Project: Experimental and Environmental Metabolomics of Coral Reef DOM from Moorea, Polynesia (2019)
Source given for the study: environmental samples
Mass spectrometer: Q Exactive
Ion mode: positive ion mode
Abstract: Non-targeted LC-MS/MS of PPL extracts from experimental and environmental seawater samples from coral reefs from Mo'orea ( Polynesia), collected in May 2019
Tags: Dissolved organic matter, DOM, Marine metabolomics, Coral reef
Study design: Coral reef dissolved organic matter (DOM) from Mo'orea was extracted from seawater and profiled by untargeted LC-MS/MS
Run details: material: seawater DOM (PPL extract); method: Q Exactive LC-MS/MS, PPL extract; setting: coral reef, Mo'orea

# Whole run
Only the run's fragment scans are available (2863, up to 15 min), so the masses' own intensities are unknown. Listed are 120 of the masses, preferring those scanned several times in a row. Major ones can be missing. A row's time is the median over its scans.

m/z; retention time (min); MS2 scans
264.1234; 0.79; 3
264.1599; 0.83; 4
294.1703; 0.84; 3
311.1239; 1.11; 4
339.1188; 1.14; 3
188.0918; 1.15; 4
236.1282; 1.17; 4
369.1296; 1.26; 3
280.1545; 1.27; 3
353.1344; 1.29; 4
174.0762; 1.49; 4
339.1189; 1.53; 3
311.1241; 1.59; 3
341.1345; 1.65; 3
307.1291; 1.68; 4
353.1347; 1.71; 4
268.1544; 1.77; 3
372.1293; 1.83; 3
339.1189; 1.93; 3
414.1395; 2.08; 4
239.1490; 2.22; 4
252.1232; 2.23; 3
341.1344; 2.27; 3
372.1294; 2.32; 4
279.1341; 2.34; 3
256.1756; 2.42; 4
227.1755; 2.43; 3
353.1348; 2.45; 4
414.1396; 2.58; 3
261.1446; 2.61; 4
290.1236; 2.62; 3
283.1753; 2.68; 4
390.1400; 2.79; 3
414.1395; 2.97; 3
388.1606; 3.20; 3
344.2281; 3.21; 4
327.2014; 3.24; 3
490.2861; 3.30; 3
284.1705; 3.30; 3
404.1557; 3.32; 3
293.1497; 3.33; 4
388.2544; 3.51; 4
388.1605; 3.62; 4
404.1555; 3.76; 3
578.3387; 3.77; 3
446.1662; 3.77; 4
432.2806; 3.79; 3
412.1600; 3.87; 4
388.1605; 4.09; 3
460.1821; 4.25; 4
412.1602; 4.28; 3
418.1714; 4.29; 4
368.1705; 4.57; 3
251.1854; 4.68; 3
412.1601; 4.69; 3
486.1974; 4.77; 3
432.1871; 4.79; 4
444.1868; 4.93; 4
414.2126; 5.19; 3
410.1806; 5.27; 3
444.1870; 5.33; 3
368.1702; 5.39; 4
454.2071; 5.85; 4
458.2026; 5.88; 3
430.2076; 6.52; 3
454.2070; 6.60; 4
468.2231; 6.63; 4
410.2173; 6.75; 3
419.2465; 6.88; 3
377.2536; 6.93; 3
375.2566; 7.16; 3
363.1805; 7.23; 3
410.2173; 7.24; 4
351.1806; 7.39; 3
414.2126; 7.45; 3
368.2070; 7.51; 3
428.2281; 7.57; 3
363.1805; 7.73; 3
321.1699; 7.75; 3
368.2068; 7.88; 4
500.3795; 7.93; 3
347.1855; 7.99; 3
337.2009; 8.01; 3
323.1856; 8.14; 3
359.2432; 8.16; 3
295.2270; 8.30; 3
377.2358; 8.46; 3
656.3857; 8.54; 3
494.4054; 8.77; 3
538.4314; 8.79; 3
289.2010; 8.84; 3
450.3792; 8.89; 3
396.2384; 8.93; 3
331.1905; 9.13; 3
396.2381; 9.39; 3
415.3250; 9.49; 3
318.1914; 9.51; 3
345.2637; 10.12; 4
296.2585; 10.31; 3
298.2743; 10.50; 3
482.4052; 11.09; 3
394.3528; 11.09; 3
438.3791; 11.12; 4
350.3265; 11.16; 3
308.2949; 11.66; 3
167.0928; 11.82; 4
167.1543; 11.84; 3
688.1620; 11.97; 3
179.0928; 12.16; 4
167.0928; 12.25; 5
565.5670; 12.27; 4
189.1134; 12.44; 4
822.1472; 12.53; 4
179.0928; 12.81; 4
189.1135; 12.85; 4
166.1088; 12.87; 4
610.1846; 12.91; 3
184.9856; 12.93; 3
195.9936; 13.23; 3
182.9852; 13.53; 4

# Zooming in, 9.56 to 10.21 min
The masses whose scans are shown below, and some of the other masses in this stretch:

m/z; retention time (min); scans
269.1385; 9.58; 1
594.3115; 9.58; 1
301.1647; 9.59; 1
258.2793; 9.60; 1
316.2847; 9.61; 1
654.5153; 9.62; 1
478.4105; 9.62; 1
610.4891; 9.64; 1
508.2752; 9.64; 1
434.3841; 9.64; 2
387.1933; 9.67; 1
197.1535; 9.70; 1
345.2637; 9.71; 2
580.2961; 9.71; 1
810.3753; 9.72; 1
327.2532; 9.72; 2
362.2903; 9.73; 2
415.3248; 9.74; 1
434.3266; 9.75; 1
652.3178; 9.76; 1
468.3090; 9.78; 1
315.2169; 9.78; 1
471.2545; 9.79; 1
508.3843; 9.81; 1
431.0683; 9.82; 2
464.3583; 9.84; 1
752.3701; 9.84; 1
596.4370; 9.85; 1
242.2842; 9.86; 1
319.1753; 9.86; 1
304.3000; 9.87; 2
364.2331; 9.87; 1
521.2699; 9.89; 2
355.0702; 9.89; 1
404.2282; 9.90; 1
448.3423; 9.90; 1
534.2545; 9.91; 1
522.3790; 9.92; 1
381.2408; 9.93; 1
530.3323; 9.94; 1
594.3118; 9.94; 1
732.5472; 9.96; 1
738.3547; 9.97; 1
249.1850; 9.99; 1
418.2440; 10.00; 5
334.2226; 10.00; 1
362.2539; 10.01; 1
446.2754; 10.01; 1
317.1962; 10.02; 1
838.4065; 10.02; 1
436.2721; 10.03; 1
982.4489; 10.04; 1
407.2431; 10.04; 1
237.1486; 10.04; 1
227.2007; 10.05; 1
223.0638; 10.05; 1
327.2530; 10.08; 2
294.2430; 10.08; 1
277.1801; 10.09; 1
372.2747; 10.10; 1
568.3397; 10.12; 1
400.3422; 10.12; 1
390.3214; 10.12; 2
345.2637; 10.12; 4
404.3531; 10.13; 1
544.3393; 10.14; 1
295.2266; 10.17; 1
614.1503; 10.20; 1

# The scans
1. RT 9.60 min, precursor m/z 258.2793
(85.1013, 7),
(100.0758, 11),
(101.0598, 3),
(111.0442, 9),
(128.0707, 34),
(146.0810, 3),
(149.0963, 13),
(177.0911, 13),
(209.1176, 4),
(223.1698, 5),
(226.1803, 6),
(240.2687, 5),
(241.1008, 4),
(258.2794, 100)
Ion formula probably C16H36NO+. This scan alone may not settle the call.

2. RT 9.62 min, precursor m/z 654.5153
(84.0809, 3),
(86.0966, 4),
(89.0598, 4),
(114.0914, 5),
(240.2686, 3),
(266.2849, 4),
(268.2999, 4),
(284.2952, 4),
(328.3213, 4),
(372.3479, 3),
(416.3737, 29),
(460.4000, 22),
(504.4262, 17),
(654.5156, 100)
Ion formula probably C34H72NO10+. This ion alone may not settle the call. Confidence 0.68.
Fragment ions:
84.0809 C5H10N+
86.0966 C5H12N+
114.0914 C6H12NO+
240.2686 C16H34N+
266.2849 C18H36N+
268.2999 C18H38N+
284.2952 C18H38NO+
328.3213 C20H42NO2+
372.3479 C22H46NO3+
416.3737 C24H50NO4+
460.4000 C26H54NO5+
504.4262 C28H58NO6+
654.5156 C34H72NO10+ (precursor)

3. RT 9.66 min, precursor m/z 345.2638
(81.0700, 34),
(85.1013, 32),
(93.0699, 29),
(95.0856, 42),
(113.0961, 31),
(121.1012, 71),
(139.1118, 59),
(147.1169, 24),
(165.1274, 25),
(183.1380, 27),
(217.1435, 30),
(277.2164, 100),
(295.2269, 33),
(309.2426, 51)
A weak lead: FA 18:1;O3 methyl ester, C19H36O5, [M+H]+. Confidence 0.54.
Fragment ions:
81.0700 C6H9+
85.1013 C6H13+
93.0699 C7H9+
95.0856 C7H11+
113.0961 C7H13O+
121.1012 C9H13+
139.1118 C9H15O+
147.1169 C11H15+
165.1274 C11H17O+
183.1380 C11H19O2+
217.1435 C11H21O4+
277.2164 C18H29O2+
295.2269 C18H31O3+
309.2426 C19H33O3+

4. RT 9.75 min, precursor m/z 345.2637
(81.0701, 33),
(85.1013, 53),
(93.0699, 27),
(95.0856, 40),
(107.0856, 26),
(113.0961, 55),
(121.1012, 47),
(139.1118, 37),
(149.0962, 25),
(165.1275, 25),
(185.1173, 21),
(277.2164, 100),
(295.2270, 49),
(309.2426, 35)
A weak lead: FA 18:1;O3 methyl ester, C19H36O5, [M+H]+. Confidence 0.54.
Fragment ions:
81.0701 C6H9+
85.1013 C6H13+
93.0699 C7H9+
95.0856 C7H11+
107.0856 C8H11+
113.0961 C7H13O+
121.1012 C9H13+
139.1118 C9H15O+
149.0962 C10H13O+
165.1275 C11H17O+
185.1173 C10H17O3+
277.2164 C18H29O2+
295.2270 C18H31O3+
309.2426 C19H33O3+

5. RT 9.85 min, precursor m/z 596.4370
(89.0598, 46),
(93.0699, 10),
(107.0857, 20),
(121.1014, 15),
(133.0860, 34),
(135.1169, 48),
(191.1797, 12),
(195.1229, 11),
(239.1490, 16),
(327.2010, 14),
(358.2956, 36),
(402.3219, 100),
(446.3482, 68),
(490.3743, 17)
Likely formula C30H61NO10 ([M+H]+, ion C30H62NO10+). Confidence 0.82.
Fragment ions:
89.0598 C4H9O2+
93.0699 C7H9+
107.0857 C8H11+
121.1014 C9H13+
133.0860 C6H13O3+
135.1169 C10H15+
191.1797 C14H23+
195.1229 C8H19O5+
239.1490 C10H23O6+
327.2010 C14H31O8+
358.2956 C20H40NO4+
402.3219 C22H44NO5+
446.3482 C24H48NO6+
490.3743 C26H52NO7+

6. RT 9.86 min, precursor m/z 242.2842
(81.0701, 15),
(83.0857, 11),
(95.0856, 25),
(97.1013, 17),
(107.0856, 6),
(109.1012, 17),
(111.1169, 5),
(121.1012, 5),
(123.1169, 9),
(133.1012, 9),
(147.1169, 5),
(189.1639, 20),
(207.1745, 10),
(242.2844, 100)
Ion formula probably C16H36N+.

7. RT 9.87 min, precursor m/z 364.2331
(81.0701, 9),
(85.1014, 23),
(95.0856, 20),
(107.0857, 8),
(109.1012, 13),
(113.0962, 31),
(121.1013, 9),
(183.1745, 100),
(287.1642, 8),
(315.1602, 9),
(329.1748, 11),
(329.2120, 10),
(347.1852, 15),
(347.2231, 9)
Likely formula C17H30O7 ([M+NH4]+, ion C17H34NO7+). Confidence 0.81.
Fragment ions:
81.0701 C6H9+
85.1014 C6H13+
95.0856 C7H11+
107.0857 C8H11+
109.1012 C8H13+
113.0962 C7H13O+
121.1013 C9H13+
183.1745 C12H23O+

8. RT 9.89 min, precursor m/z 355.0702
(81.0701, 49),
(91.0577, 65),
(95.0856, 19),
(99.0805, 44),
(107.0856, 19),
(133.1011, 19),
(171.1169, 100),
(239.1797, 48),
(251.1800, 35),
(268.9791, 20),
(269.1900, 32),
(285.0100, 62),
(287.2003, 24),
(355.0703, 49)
Fragments with one fitting formula: 133.1011 C10H13+, 107.0856 C8H11+, 99.0805 C6H11O+, 95.0856 C7H11+, 81.0701 C6H9+. No confident formula. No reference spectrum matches.

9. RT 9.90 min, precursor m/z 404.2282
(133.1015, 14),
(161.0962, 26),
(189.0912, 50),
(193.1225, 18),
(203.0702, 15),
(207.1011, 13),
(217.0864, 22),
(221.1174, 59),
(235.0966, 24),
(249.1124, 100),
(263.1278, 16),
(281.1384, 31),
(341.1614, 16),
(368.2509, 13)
Likely formula C19H30O8 ([M+NH4]+, ion C19H34NO8+). Confidence 0.94.
Fragment ions:
133.1015 C10H13+
161.0962 C11H13O+
189.0912 C12H13O2+
193.1225 C12H17O2+
203.0702 C12H11O3+
207.1011 C12H15O3+
217.0864 C13H13O3+
221.1174 C13H17O3+

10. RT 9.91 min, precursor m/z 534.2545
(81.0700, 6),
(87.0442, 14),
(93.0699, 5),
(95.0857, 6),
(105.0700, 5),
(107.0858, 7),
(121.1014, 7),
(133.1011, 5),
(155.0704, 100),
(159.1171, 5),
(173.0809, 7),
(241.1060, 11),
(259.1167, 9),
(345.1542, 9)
Tentatively CC1CC(=O)OC(C)CC(=O)OC(C)CC(=O)OC(C)CC(=O)OC(C)CC(=O)OC(C)CC(=O)O1 (C24H36O12, [M+NH4]+). Confidence 0.54.
Fragment ions:
81.0700 C6H9+
87.0442 C4H7O2+
93.0699 C7H9+
95.0857 C7H11+
105.0700 C8H9+
107.0858 C8H11+
121.1014 C9H13+
133.1011 C10H13+
155.0704 C8H11O3+
159.1171 C12H15+
173.0809 C8H13O4+
345.1542 C16H25O8+
Ranked candidates for C24H36O12 [M+NH4]+:
CC1CC(=O)OC(C)CC(=O)OC(C)CC(=O)OC(C)CC(=O)OC(C)CC(=O)OC(C)CC(=O)O1 (0.54)
CCC1OC(=O)C(CC)OC(=O)C(CC)OC(=O)C(CC)OC(=O)C(CC)OC(=O)C(CC)OC1=O (0.09)
none of these (0.37)

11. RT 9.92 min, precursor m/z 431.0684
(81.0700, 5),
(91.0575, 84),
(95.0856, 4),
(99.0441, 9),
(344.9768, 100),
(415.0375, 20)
Fragments with one fitting formula: 99.0441 C5H7O2+, 81.0700 C6H9+. No confident formula. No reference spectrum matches.

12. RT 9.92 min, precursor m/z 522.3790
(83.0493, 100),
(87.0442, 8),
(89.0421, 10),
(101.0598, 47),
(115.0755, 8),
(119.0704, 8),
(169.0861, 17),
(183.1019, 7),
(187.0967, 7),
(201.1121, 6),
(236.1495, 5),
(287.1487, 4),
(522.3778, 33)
Ion formula probably C30H52NO6+. Confidence 0.81.
Fragment ions:
83.0493 C5H7O+
87.0442 C4H7O2+
101.0598 C5H9O2+
115.0755 C6H11O2+
119.0704 C5H11O3+
169.0861 C9H13O3+
183.1019 C10H15O3+
187.0967 C9H15O4+
201.1121 C10H17O4+
236.1495 C10H22NO5+
287.1487 C14H23O6+
522.3778 C30H52NO6+ (precursor)

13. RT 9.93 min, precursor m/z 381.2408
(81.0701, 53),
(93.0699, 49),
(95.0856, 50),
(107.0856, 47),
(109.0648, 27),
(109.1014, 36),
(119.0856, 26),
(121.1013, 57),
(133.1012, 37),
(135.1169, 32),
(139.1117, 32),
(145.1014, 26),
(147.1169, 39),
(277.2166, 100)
Fragments with one fitting formula: 147.1169 C11H15+, 145.1014 C11H13+, 139.1117 C9H15O+, 135.1169 C10H15+, 133.1012 C10H13+, 121.1013 C9H13+, 119.0856 C9H11+, 109.1014 C8H13+, 109.0648 C7H9O+, 107.0856 C8H11+, 95.0856 C7H11+, 93.0699 C7H9+, 81.0701 C6H9+. Formula candidates: C18H38O6P+, score 0.10. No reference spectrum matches.

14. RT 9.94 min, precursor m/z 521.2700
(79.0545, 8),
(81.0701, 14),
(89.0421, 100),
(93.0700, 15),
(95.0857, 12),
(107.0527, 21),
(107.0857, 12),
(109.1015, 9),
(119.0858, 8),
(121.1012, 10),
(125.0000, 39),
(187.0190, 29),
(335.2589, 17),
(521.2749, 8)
Fragments with one fitting formula: 121.1012 C9H13+, 119.0858 C9H11+, 109.1015 C8H13+, 107.0857 C8H11+, 95.0857 C7H11+, 93.0700 C7H9+, 81.0701 C6H9+, 79.0545 C6H7+. Formula candidates: C25H46O7PS+, score 0.08. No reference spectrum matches.

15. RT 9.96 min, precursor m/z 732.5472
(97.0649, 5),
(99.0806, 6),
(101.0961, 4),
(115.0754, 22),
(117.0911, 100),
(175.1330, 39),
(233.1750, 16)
[M+NH4]+ of C36H74O13, probably PPG (12), CC(O)COC(C)COC(C)COC(C)COC(C)COC(C)COC(C)COC(C)COC(C)COC(C)COC(C)COC(C)CO. Confidence 0.89. Likely class: Organooxygen compounds.
Fragment ions:
97.0649 C6H9O+
99.0806 C6H11O+
101.0961 C6H13O+
115.0754 C6H11O2+
117.0911 C6H13O2+
175.1330 C9H19O3+
233.1750 C12H25O4+
Ranked candidates for C36H74O13 [M+NH4]+:
PPG (12), CC(O)COC(C)COC(C)COC(C)COC(C)COC(C)COC(C)COC(C)COC(C)COC(C)COC(C)COC(C)CO (0.89)
none of these (0.11)

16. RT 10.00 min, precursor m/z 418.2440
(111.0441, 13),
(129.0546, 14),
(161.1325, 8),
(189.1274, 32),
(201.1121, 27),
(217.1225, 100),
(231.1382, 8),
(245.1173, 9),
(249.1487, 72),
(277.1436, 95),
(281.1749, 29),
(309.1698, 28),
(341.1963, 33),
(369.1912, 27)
Likely formula C20H32O8 ([M+NH4]+, ion C20H36NO8+). Confidence 0.96.
Fragment ions:
111.0441 C6H7O2+
129.0546 C6H9O3+
161.1325 C12H17+
189.1274 C13H17O+
201.1121 C10H17O4+
217.1225 C14H17O2+
281.1749 C16H25O4+
309.1698 C17H25O5+
341.1963 C18H29O6+
369.1912 C19H29O7+

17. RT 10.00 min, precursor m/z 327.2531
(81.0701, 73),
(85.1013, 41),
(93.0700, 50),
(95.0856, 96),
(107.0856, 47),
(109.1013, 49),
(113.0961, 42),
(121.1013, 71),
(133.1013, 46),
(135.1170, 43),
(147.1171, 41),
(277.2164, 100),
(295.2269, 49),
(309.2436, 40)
The ion is C19H35O4+. Confidence 1.00.
Fragment ions:
81.0701 C6H9+
85.1013 C6H13+
93.0700 C7H9+
95.0856 C7H11+
107.0856 C8H11+
109.1013 C8H13+
113.0961 C7H13O+
121.1013 C9H13+
133.1013 C10H13+
135.1170 C10H15+
147.1171 C11H15+
277.2164 C18H29O2+
295.2269 C18H31O3+
309.2436 C19H33O3+

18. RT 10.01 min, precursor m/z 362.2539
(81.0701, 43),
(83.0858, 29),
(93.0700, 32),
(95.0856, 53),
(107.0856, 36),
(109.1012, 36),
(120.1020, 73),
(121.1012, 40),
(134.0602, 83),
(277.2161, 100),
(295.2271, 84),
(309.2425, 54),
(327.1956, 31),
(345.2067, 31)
Ion formula probably C18H36NO6+. Confidence 0.82.
Fragment ions:
81.0701 C6H9+
83.0858 C6H11+
93.0700 C7H9+
95.0856 C7H11+
107.0856 C8H11+
109.1012 C8H13+
121.1012 C9H13+

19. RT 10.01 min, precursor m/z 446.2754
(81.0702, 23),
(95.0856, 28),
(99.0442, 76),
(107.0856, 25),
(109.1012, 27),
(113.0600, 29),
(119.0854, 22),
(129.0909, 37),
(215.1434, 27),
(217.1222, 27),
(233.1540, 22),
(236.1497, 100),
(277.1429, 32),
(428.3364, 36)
Ion formula probably C22H40NO8+. Confidence 0.82.
Fragment ions:
81.0702 C6H9+
95.0856 C7H11+
99.0442 C5H7O2+
107.0856 C8H11+
109.1012 C8H13+
113.0600 C6H9O2+
119.0854 C9H11+
129.0909 C7H13O2+
215.1434 C15H19O+
217.1222 C14H17O2+
233.1540 C15H21O2+
236.1497 C10H22NO5+

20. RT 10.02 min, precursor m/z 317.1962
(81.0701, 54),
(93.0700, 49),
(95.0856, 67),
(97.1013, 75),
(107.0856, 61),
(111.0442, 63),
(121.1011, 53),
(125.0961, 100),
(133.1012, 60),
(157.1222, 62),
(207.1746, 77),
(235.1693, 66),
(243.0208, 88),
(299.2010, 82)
Likely formula C16H28O6 ([M+H]+, ion C16H29O6+). This scan alone may not settle the call. Confidence 0.86.
Fragment ions:
81.0701 C6H9+
93.0700 C7H9+
95.0856 C7H11+
97.1013 C7H13+
107.0856 C8H11+
111.0442 C6H7O2+
121.1011 C9H13+
125.0961 C8H13O+
133.1012 C10H13+
157.1222 C9H17O2+
207.1746 C14H23O+
235.1693 C15H23O2+

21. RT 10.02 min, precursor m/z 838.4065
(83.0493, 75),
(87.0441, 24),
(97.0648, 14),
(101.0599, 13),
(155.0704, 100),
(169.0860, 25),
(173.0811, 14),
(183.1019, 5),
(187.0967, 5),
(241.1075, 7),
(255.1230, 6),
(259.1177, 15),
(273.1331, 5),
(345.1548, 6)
Likely formula C38H60O19 ([M+NH4]+, ion C38H64NO19+). Confidence 0.87.
Fragment ions:
83.0493 C5H7O+
87.0441 C4H7O2+
97.0648 C6H9O+
101.0599 C5H9O2+
155.0704 C8H11O3+
169.0860 C9H13O3+
173.0811 C8H13O4+
183.1019 C10H15O3+
187.0967 C9H15O4+
241.1075 C12H17O5+
255.1230 C13H19O5+
259.1177 C12H19O6+
273.1331 C13H21O6+
345.1548 C16H25O8+

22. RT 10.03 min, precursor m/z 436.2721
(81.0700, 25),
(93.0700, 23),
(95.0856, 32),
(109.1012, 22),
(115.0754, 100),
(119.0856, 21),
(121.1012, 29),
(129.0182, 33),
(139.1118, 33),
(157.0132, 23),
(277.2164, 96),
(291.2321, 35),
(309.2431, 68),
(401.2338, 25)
Formula candidates: C21H42NO6S+, score 0.56. If C21H42NO6S+: assigned product ions: 309.2431 C19H33O3+, 291.2321 C19H31O2+, 277.2164 C18H29O2+, 157.0132 C6H5O5+, 139.1118 C9H15O+, 129.0182 C5H5O4+, 121.1012 C9H13+, 119.0856 C9H11+, 115.0754 C6H11O2+, 109.1012 C8H13+, 95.0856 C7H11+, 93.0700 C7H9+, 81.0700 C6H9+. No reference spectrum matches.

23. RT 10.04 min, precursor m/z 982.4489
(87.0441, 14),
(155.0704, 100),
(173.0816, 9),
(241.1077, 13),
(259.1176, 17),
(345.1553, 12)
Likely formula C44H68O23 ([M+NH4]+, ion C44H72NO23+). Confidence 0.86.
Fragment ions:
87.0441 C4H7O2+
155.0704 C8H11O3+
173.0816 C8H13O4+
241.1077 C12H17O5+
259.1176 C12H19O6+
345.1553 C16H25O8+
Ranked candidates for C44H68O23 [M+NH4]+:
CC(O)CC(=O)OC(C)CC(=O)OC(C)CC(=O)OC(C)CC(=O)OC(C)CC(=O)OC(C)CC(=O)OC(C)CC(=O)OC(C)CC(=O)OC(C)CC(=O)OC(C)CC(=O)OC(C)CC(=O)O (in silico) (0.20)
none of these (0.80)

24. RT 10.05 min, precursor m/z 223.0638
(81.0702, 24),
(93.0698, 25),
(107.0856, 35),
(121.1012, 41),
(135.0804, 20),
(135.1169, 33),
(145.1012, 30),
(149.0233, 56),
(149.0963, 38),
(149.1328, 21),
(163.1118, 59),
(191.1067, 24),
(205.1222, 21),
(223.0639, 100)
Fragments with one fitting formula: 135.0804 C9H11O+, 107.0856 C8H11+, 93.0698 C7H9+, 81.0702 C6H9+. No confident formula. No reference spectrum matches.

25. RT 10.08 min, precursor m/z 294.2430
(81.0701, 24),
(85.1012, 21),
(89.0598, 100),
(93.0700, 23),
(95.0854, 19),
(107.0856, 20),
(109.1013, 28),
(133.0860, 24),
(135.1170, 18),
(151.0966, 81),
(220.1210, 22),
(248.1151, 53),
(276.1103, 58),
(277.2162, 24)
Ion formula probably C18H32NO2+. Confidence 0.86.
Fragment ions:
81.0701 C6H9+
85.1012 C6H13+
93.0700 C7H9+
95.0854 C7H11+
107.0856 C8H11+
109.1013 C8H13+
135.1170 C10H15+
277.2162 C18H29O2+

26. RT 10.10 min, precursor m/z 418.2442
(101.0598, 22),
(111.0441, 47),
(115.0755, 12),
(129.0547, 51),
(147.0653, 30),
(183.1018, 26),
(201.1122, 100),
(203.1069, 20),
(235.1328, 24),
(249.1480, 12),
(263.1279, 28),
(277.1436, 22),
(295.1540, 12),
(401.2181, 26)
The ion is C20H36NO8+. Confidence 1.00.
Fragment ions:
101.0598 C5H9O2+
111.0441 C6H7O2+
115.0755 C6H11O2+
129.0547 C6H9O3+
147.0653 C6H11O4+
183.1018 C10H15O3+
201.1122 C10H17O4+
203.1069 C13H15O2+
401.2181 C20H33O8+

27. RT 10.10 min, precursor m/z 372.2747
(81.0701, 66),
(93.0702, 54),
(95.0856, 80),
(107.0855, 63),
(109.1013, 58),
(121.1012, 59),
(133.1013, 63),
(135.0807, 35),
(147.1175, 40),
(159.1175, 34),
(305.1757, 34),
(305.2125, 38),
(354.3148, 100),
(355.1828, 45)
Likely formula C20H34O5 ([M+NH4]+, ion C20H38NO5+). Confidence 0.82.
Fragment ions:
81.0701 C6H9+
93.0702 C7H9+
95.0856 C7H11+
107.0855 C8H11+
109.1013 C8H13+
121.1012 C9H13+
133.1013 C10H13+
135.0807 C9H11O+
147.1175 C11H15+
159.1175 C12H15+

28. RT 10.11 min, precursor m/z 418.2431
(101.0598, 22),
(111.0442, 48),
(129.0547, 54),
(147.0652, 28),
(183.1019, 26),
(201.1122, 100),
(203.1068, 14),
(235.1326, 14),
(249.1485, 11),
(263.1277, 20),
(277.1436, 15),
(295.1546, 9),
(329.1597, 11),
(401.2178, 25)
The ion is C20H36NO8+. Confidence 1.00.
Fragment ions:
101.0598 C5H9O2+
111.0442 C6H7O2+
129.0547 C6H9O3+
147.0652 C6H11O4+
183.1019 C10H15O3+
201.1122 C10H17O4+
203.1068 C13H15O2+
329.1597 C16H25O7+
401.2178 C20H33O8+

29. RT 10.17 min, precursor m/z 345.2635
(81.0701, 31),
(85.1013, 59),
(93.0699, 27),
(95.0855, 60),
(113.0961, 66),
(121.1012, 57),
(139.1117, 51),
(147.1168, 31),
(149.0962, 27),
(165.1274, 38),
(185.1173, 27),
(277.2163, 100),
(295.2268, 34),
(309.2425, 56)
A weak lead: FA 18:1;O3 methyl ester, C19H36O5, [M+H]+. Confidence 0.54.
Fragment ions:
81.0701 C6H9+
85.1013 C6H13+
93.0699 C7H9+
95.0855 C7H11+
113.0961 C7H13O+
121.1012 C9H13+
139.1117 C9H15O+
147.1168 C11H15+
149.0962 C10H13O+
165.1274 C11H17O+
185.1173 C10H17O3+
277.2163 C18H29O2+
295.2268 C18H31O3+
309.2425 C19H33O3+

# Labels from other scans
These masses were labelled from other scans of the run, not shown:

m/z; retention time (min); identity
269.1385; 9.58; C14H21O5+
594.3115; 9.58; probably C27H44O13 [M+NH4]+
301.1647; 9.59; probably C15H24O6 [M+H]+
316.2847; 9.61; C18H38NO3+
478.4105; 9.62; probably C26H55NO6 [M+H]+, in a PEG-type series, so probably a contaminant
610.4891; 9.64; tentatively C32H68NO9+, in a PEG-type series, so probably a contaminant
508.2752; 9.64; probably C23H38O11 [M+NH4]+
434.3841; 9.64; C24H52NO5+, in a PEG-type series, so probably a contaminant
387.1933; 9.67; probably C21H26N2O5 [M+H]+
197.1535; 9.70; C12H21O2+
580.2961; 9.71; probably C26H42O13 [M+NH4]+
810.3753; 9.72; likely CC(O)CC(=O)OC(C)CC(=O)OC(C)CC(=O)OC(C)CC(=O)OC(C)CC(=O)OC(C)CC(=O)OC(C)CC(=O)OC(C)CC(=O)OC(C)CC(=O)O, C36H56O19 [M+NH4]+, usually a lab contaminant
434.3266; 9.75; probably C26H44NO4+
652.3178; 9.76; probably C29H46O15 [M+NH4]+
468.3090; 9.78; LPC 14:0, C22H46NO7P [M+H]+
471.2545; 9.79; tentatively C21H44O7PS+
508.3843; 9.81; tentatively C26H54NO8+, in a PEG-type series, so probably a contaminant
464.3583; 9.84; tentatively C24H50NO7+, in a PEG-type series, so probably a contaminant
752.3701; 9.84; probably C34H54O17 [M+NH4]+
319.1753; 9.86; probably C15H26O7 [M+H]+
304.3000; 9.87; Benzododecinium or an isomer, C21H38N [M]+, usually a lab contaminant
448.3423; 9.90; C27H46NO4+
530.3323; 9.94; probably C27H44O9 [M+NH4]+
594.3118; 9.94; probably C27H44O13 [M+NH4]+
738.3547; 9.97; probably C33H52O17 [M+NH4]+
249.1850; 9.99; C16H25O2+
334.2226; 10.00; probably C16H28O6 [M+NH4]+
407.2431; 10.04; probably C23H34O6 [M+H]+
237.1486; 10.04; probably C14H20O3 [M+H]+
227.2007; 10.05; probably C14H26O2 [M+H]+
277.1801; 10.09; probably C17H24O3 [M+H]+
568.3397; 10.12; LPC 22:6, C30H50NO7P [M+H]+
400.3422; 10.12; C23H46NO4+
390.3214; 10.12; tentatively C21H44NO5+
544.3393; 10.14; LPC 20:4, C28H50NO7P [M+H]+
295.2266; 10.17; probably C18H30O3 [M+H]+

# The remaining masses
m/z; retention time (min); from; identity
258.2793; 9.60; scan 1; tentatively C16H36NO+
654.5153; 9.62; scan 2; tentatively C34H72NO10+, in a PEG-type series, so probably a contaminant
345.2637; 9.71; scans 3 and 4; tentatively FA 18:1;O3 methyl ester, C19H36O5 [M+H]+
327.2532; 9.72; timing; probably [M+H-H2O]+ of the molecule that gives 345.2637 (tentatively FA 18:1;O3 methyl ester)
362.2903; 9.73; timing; probably [M+NH4]+ of the molecule that gives 345.2637 (tentatively FA 18:1;O3 methyl ester)
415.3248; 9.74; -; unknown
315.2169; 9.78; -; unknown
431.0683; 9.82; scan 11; unknown
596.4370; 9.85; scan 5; probably C30H61NO10 [M+H]+, in a PEG-type series, so probably a contaminant
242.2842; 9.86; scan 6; tentatively C16H36N+
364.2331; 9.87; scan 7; probably C17H30O7 [M+NH4]+
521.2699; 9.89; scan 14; unknown
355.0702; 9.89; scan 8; unknown
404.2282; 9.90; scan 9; probably C19H30O8 [M+NH4]+
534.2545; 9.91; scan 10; tentatively CC1CC(=O)OC(C)CC(=O)OC(C)CC(=O)OC(C)CC(=O)OC(C)CC(=O)OC(C)CC(=O)O1, C24H36O12 [M+NH4]+, usually a lab contaminant
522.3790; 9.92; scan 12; tentatively C30H52NO6+
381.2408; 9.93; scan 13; unknown
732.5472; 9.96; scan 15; likely PPG (12), C36H74O13 [M+NH4]+, usually a lab contaminant
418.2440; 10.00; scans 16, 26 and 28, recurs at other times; probably C20H32O8 [M+NH4]+ (perhaps background, or a peak's tail)
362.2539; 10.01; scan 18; tentatively C18H36NO6+
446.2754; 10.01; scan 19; tentatively C22H40NO8+
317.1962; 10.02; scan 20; probably C16H28O6 [M+H]+
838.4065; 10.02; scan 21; probably C38H60O19 [M+NH4]+
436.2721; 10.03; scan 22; unknown
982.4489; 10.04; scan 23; probably C44H68O23 [M+NH4]+
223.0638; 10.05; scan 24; unknown
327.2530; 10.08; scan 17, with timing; probably [M+H-H2O]+ of the molecule that gives 345.2637 (tentatively FA 18:1;O3 methyl ester)
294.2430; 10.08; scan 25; tentatively C18H32NO2+
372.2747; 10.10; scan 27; probably C20H34O5 [M+NH4]+
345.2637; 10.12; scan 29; tentatively FA 18:1;O3 methyl ester, C19H36O5 [M+H]+
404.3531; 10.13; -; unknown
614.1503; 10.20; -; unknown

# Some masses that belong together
- At 9.71 min, 3 masses probably come from one molecule, tentatively FA 18:1;O3 methyl ester (C19H36O5): 345.2637 [M+H]+, 362.2903 [M+NH4]+ and 327.2532 [M+H-H2O]+.
- At 10.12 min, 2 masses probably come from one molecule, tentatively FA 18:1;O3 methyl ester (C19H36O5): 345.2637 [M+H]+ and 327.2530 [M+H-H2O]+.